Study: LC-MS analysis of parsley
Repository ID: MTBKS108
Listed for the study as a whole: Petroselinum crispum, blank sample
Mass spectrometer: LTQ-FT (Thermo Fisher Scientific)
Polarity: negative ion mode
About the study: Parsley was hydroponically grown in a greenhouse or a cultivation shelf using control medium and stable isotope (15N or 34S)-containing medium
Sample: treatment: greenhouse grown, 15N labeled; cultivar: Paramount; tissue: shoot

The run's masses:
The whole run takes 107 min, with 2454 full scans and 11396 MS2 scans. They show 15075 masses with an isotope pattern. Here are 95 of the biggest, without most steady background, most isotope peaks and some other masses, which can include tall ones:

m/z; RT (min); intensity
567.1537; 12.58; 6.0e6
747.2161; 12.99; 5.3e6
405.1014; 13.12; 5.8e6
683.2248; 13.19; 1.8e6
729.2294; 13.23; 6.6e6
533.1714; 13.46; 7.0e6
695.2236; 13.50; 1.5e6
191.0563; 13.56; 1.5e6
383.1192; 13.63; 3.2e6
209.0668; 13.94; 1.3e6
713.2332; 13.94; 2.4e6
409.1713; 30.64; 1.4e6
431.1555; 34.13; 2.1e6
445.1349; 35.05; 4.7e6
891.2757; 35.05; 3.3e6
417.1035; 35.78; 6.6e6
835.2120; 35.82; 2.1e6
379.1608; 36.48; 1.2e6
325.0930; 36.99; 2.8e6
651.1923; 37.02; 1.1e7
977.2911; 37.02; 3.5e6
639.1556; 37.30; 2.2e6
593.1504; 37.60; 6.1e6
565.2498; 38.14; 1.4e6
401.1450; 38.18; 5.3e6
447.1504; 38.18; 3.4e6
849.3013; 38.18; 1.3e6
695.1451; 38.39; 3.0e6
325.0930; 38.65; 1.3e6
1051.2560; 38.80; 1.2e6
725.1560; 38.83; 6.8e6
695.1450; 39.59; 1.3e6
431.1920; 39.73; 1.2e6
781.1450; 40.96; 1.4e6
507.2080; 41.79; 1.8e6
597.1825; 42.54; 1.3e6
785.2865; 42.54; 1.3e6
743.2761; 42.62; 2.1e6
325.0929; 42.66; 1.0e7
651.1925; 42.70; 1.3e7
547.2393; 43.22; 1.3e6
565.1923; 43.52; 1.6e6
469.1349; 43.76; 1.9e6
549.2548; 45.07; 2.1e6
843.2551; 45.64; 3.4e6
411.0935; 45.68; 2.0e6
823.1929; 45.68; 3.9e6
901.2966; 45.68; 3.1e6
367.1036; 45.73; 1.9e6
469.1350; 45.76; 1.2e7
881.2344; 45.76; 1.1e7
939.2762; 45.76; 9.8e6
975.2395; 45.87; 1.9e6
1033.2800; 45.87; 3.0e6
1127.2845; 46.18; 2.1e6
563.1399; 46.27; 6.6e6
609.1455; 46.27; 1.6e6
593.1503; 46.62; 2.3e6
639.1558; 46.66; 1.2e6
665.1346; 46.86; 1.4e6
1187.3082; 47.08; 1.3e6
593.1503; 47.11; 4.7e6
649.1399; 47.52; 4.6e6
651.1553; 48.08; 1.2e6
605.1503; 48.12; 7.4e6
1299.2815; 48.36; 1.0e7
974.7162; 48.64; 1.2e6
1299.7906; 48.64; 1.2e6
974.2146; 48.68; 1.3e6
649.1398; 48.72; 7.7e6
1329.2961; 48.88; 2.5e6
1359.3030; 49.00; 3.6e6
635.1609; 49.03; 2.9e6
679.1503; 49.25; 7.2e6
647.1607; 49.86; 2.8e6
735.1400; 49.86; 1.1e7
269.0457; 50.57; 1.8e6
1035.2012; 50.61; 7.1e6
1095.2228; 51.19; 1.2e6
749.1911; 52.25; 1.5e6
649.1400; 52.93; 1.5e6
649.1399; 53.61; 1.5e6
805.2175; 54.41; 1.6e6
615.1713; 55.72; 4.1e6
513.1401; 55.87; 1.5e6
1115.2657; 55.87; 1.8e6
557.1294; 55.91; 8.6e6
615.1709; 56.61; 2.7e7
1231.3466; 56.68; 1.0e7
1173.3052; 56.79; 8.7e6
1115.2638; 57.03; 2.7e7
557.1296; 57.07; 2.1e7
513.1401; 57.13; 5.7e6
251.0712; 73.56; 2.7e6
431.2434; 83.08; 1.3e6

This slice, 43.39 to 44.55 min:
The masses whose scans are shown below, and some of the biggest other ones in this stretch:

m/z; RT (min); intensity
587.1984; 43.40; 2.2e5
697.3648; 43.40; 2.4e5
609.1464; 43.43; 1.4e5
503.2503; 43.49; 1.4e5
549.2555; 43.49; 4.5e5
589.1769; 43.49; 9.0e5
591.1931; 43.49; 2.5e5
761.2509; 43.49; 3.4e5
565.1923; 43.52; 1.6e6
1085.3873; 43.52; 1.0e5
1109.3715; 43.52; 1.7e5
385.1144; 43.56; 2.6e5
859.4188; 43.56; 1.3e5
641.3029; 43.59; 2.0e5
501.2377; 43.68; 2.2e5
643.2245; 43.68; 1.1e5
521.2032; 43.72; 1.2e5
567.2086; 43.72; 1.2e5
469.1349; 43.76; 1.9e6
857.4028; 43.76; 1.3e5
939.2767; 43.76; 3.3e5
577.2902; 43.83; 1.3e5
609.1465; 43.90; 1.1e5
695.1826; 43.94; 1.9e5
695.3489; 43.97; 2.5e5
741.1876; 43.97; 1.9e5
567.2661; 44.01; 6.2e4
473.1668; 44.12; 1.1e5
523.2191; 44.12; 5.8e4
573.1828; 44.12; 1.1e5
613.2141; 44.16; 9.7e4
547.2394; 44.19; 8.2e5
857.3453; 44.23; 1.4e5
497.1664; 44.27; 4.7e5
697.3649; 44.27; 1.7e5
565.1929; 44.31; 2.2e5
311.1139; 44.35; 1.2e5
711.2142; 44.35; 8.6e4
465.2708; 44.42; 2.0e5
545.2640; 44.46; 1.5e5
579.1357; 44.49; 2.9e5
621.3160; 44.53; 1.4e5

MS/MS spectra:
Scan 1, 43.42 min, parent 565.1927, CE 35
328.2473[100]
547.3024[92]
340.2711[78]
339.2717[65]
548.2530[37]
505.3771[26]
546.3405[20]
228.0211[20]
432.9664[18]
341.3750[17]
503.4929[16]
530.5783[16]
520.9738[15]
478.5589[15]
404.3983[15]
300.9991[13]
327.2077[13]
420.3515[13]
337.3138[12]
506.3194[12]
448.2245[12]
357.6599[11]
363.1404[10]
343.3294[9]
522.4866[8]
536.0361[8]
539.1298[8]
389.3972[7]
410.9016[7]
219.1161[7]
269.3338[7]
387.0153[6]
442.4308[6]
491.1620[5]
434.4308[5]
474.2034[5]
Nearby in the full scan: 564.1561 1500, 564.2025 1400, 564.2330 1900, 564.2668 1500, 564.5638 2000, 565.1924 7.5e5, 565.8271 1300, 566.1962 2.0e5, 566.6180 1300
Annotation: Tentative composition C27H33O13-. Much of the strong signal is not assigned to this ion.

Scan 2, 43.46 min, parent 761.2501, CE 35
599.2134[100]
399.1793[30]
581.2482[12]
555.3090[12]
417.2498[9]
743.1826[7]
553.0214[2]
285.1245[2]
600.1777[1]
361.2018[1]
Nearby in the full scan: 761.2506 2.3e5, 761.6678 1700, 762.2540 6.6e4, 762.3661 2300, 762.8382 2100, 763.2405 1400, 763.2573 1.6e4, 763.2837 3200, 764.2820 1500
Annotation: Tentative composition C33H45O20-. A better scan would help confirm this. (p = 0.77).
Assigned peaks:
  m/z 417.2498 C21H37O8-
  m/z 599.2134 C31H35O12-

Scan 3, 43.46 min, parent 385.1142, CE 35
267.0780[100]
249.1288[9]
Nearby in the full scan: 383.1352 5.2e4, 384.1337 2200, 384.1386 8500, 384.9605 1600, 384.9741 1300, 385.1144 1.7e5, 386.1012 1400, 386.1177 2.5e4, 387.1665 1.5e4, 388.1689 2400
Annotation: Tentative composition C17H21O10-. A better scan would help confirm this. Much of the strong signal is not assigned to this ion.

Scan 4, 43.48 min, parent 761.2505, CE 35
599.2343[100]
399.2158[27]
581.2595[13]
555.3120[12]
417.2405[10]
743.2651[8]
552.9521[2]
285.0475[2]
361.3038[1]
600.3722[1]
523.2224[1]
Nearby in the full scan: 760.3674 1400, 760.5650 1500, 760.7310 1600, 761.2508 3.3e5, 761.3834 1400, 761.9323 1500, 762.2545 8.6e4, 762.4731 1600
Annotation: The ion is C33H45O20-. A better scan would help confirm this. (p = 0.94).
Assigned peaks:
  m/z 581.2595 C29H41O12-
  m/z 599.2343 C28H39O14-

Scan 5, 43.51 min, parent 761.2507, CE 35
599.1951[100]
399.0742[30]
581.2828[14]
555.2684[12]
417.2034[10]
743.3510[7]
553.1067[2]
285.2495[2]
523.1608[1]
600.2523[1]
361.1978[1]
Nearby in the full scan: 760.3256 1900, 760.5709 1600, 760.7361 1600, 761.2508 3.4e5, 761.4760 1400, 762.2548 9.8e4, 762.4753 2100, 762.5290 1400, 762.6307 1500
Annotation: The ion is C33H45O20-. A better scan would help confirm this.

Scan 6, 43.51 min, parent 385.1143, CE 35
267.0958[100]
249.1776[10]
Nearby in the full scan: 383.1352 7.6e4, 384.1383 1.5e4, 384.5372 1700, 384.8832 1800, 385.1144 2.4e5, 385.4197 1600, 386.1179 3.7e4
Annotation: Tentative composition C17H21O10-. A better scan would help confirm this. Much of the strong signal is not assigned to this ion.

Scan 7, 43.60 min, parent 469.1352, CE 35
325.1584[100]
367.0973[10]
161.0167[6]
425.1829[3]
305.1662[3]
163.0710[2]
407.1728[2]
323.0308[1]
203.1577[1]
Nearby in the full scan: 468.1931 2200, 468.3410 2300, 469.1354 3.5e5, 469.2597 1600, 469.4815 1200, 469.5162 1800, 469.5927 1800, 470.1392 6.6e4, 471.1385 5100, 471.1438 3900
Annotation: Tentative formulas, best first: C25H26ClN2O3S- 0.12.

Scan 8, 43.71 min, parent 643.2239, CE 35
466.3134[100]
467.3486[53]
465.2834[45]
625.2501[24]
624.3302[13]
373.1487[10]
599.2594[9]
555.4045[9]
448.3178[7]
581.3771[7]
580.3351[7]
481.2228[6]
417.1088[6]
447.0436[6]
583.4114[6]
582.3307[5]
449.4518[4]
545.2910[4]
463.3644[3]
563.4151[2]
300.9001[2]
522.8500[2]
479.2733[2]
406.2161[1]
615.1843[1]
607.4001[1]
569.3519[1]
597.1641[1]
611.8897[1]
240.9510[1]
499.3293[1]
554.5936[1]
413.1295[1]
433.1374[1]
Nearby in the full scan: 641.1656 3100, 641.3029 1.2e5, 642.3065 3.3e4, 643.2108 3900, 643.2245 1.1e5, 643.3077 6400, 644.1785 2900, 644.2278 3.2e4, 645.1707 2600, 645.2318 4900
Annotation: Tentative composition C29H39O16-. Much of the strong signal is not assigned to this ion.

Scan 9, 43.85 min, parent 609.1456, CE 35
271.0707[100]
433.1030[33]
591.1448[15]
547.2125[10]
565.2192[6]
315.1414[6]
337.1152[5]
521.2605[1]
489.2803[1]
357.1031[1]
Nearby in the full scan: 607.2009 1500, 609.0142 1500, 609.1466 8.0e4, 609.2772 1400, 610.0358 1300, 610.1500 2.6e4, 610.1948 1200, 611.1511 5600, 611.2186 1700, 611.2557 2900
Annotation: Tentative composition C27H29O16-. A better scan would help confirm this. Much of the strong signal is not assigned to this ion.

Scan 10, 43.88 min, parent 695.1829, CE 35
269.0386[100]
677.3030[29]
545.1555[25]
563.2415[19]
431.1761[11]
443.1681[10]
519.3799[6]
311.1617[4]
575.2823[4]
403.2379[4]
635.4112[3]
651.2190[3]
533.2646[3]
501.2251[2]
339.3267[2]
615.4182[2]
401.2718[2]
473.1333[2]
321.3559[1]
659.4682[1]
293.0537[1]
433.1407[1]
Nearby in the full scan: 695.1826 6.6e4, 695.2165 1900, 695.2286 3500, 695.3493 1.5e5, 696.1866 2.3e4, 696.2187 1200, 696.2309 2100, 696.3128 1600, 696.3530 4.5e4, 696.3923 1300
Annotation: Tentative composition C31H35O18-. Another ion of the same compound would help confirm this. (p = 0.80) The spectrum may be mixed.

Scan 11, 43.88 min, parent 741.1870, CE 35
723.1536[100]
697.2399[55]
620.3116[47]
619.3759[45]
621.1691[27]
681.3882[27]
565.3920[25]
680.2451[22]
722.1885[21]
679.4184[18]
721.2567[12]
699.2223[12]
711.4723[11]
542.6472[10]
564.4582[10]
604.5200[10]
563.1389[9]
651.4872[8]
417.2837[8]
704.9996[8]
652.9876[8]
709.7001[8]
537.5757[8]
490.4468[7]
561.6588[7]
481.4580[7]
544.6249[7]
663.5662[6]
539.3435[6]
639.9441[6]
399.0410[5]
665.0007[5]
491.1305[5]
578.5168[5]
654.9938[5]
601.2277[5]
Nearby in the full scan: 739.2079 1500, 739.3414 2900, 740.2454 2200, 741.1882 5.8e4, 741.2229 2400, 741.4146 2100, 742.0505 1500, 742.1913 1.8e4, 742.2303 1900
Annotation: Tentative composition C32H37O20-. Much of the strong signal is not assigned to this ion.

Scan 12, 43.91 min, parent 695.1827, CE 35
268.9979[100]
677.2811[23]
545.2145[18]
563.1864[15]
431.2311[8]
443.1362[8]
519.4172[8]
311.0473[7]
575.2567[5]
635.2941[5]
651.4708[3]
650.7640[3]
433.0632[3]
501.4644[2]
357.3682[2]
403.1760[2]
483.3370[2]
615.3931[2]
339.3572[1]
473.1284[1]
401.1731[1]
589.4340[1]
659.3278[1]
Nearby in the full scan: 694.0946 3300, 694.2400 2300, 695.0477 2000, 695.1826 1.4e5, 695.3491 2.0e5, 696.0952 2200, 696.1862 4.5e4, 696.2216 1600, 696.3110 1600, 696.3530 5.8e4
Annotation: Tentative composition C31H35O18-. Another ion of the same compound would help confirm this. The spectrum may be mixed.

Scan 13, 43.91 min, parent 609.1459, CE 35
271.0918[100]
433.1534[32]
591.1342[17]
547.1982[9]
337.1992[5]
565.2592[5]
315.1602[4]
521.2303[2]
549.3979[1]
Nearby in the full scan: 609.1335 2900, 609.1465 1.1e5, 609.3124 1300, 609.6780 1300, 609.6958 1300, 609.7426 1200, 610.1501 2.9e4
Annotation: The ion is C27H29O16-. A better scan would help confirm this. Much of the strong signal is not assigned to this ion.

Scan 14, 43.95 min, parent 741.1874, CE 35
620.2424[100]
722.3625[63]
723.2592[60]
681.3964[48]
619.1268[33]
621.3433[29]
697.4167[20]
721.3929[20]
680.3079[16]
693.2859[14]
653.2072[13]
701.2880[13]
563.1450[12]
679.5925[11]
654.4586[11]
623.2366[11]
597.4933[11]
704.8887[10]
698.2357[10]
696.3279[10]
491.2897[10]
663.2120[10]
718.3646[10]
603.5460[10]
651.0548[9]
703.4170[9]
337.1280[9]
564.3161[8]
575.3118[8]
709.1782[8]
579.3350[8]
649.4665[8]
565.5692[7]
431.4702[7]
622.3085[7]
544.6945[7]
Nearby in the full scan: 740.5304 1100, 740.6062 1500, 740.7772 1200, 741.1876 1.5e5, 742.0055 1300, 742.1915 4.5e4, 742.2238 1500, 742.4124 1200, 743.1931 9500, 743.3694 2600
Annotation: Tentative composition C32H37O20-. Much of the strong signal is not assigned to this ion.

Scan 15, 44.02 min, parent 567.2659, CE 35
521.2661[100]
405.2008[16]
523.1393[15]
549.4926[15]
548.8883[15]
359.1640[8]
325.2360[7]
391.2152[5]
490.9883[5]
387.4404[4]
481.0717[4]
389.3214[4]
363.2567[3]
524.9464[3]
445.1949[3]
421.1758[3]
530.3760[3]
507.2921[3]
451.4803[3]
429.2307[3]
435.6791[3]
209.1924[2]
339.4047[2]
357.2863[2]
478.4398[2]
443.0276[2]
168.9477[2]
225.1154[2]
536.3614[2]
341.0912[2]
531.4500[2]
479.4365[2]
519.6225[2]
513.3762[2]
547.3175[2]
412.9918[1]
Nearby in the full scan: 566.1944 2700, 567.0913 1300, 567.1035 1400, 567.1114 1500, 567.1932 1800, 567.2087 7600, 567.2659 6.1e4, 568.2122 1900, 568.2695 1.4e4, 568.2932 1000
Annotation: The ion is C25H43O14-.

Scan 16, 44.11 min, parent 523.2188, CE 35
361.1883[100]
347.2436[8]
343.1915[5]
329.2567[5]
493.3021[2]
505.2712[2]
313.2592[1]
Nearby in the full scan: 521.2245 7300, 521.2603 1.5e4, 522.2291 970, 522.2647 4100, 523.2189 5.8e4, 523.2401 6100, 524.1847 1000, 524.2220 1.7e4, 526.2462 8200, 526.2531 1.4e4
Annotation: Tentative composition C26H35O11-. (p = 0.51).
Assigned peaks:
  m/z 343.1915 C21H27O4-
  m/z 361.1883 C17H29O8-

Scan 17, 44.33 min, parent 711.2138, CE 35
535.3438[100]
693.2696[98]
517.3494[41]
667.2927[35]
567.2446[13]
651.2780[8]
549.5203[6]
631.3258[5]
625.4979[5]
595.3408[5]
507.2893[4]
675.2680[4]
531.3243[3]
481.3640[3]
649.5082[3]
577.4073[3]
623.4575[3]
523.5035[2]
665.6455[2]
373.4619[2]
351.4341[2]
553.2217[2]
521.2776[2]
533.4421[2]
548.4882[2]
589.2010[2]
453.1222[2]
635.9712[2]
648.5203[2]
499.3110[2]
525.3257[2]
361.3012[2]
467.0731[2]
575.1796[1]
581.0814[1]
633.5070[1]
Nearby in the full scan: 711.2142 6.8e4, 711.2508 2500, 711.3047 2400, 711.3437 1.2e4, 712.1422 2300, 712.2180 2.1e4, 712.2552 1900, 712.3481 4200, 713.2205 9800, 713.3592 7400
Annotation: Tentative composition C32H39O18-. Much of the strong signal is not assigned to this ion.

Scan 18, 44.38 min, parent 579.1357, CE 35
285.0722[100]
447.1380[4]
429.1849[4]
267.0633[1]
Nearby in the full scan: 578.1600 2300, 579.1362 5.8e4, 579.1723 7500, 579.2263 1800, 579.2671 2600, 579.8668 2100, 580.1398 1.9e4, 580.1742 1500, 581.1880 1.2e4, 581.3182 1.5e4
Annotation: The ion is C26H27O15-. (p = 0.91)

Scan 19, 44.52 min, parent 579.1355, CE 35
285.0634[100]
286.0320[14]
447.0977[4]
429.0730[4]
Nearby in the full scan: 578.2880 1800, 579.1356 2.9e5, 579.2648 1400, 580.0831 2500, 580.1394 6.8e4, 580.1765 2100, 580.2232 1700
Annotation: Tentative composition C26H27O15-. A better scan would help confirm this.

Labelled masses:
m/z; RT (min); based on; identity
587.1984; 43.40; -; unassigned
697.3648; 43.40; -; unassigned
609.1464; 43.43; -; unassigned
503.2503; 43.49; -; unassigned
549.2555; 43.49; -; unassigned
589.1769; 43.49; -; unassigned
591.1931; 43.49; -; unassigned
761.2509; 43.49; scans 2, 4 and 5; tentatively C33H45O20-
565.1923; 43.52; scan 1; tentatively C27H33O13- (the spectrum may be mixed)
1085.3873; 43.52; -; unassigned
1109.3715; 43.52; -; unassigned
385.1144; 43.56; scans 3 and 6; tentatively C17H21O10- (the spectrum may be mixed)
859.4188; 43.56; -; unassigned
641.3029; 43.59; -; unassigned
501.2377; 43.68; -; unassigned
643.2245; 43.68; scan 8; tentatively C29H39O16- (the spectrum may be mixed)
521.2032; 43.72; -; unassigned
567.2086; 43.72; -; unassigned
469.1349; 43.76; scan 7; unassigned
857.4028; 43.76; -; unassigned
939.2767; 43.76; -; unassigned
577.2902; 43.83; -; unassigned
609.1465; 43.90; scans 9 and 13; tentatively C27H29O16- (the spectrum may be mixed)
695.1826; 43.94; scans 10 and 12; tentatively C31H35O18- (the spectrum may be mixed)
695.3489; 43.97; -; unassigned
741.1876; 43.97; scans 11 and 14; tentatively C32H37O20- (the spectrum may be mixed)
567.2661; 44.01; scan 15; probably C25H43O14-
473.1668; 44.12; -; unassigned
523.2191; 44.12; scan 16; tentatively C26H35O11-
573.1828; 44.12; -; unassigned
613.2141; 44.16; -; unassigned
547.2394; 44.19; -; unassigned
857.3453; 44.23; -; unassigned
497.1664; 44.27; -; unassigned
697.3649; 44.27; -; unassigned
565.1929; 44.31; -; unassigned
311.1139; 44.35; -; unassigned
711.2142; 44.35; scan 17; tentatively C32H39O18- (the spectrum may be mixed)
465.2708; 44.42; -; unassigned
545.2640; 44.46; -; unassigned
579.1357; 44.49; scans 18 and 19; C26H27O15-
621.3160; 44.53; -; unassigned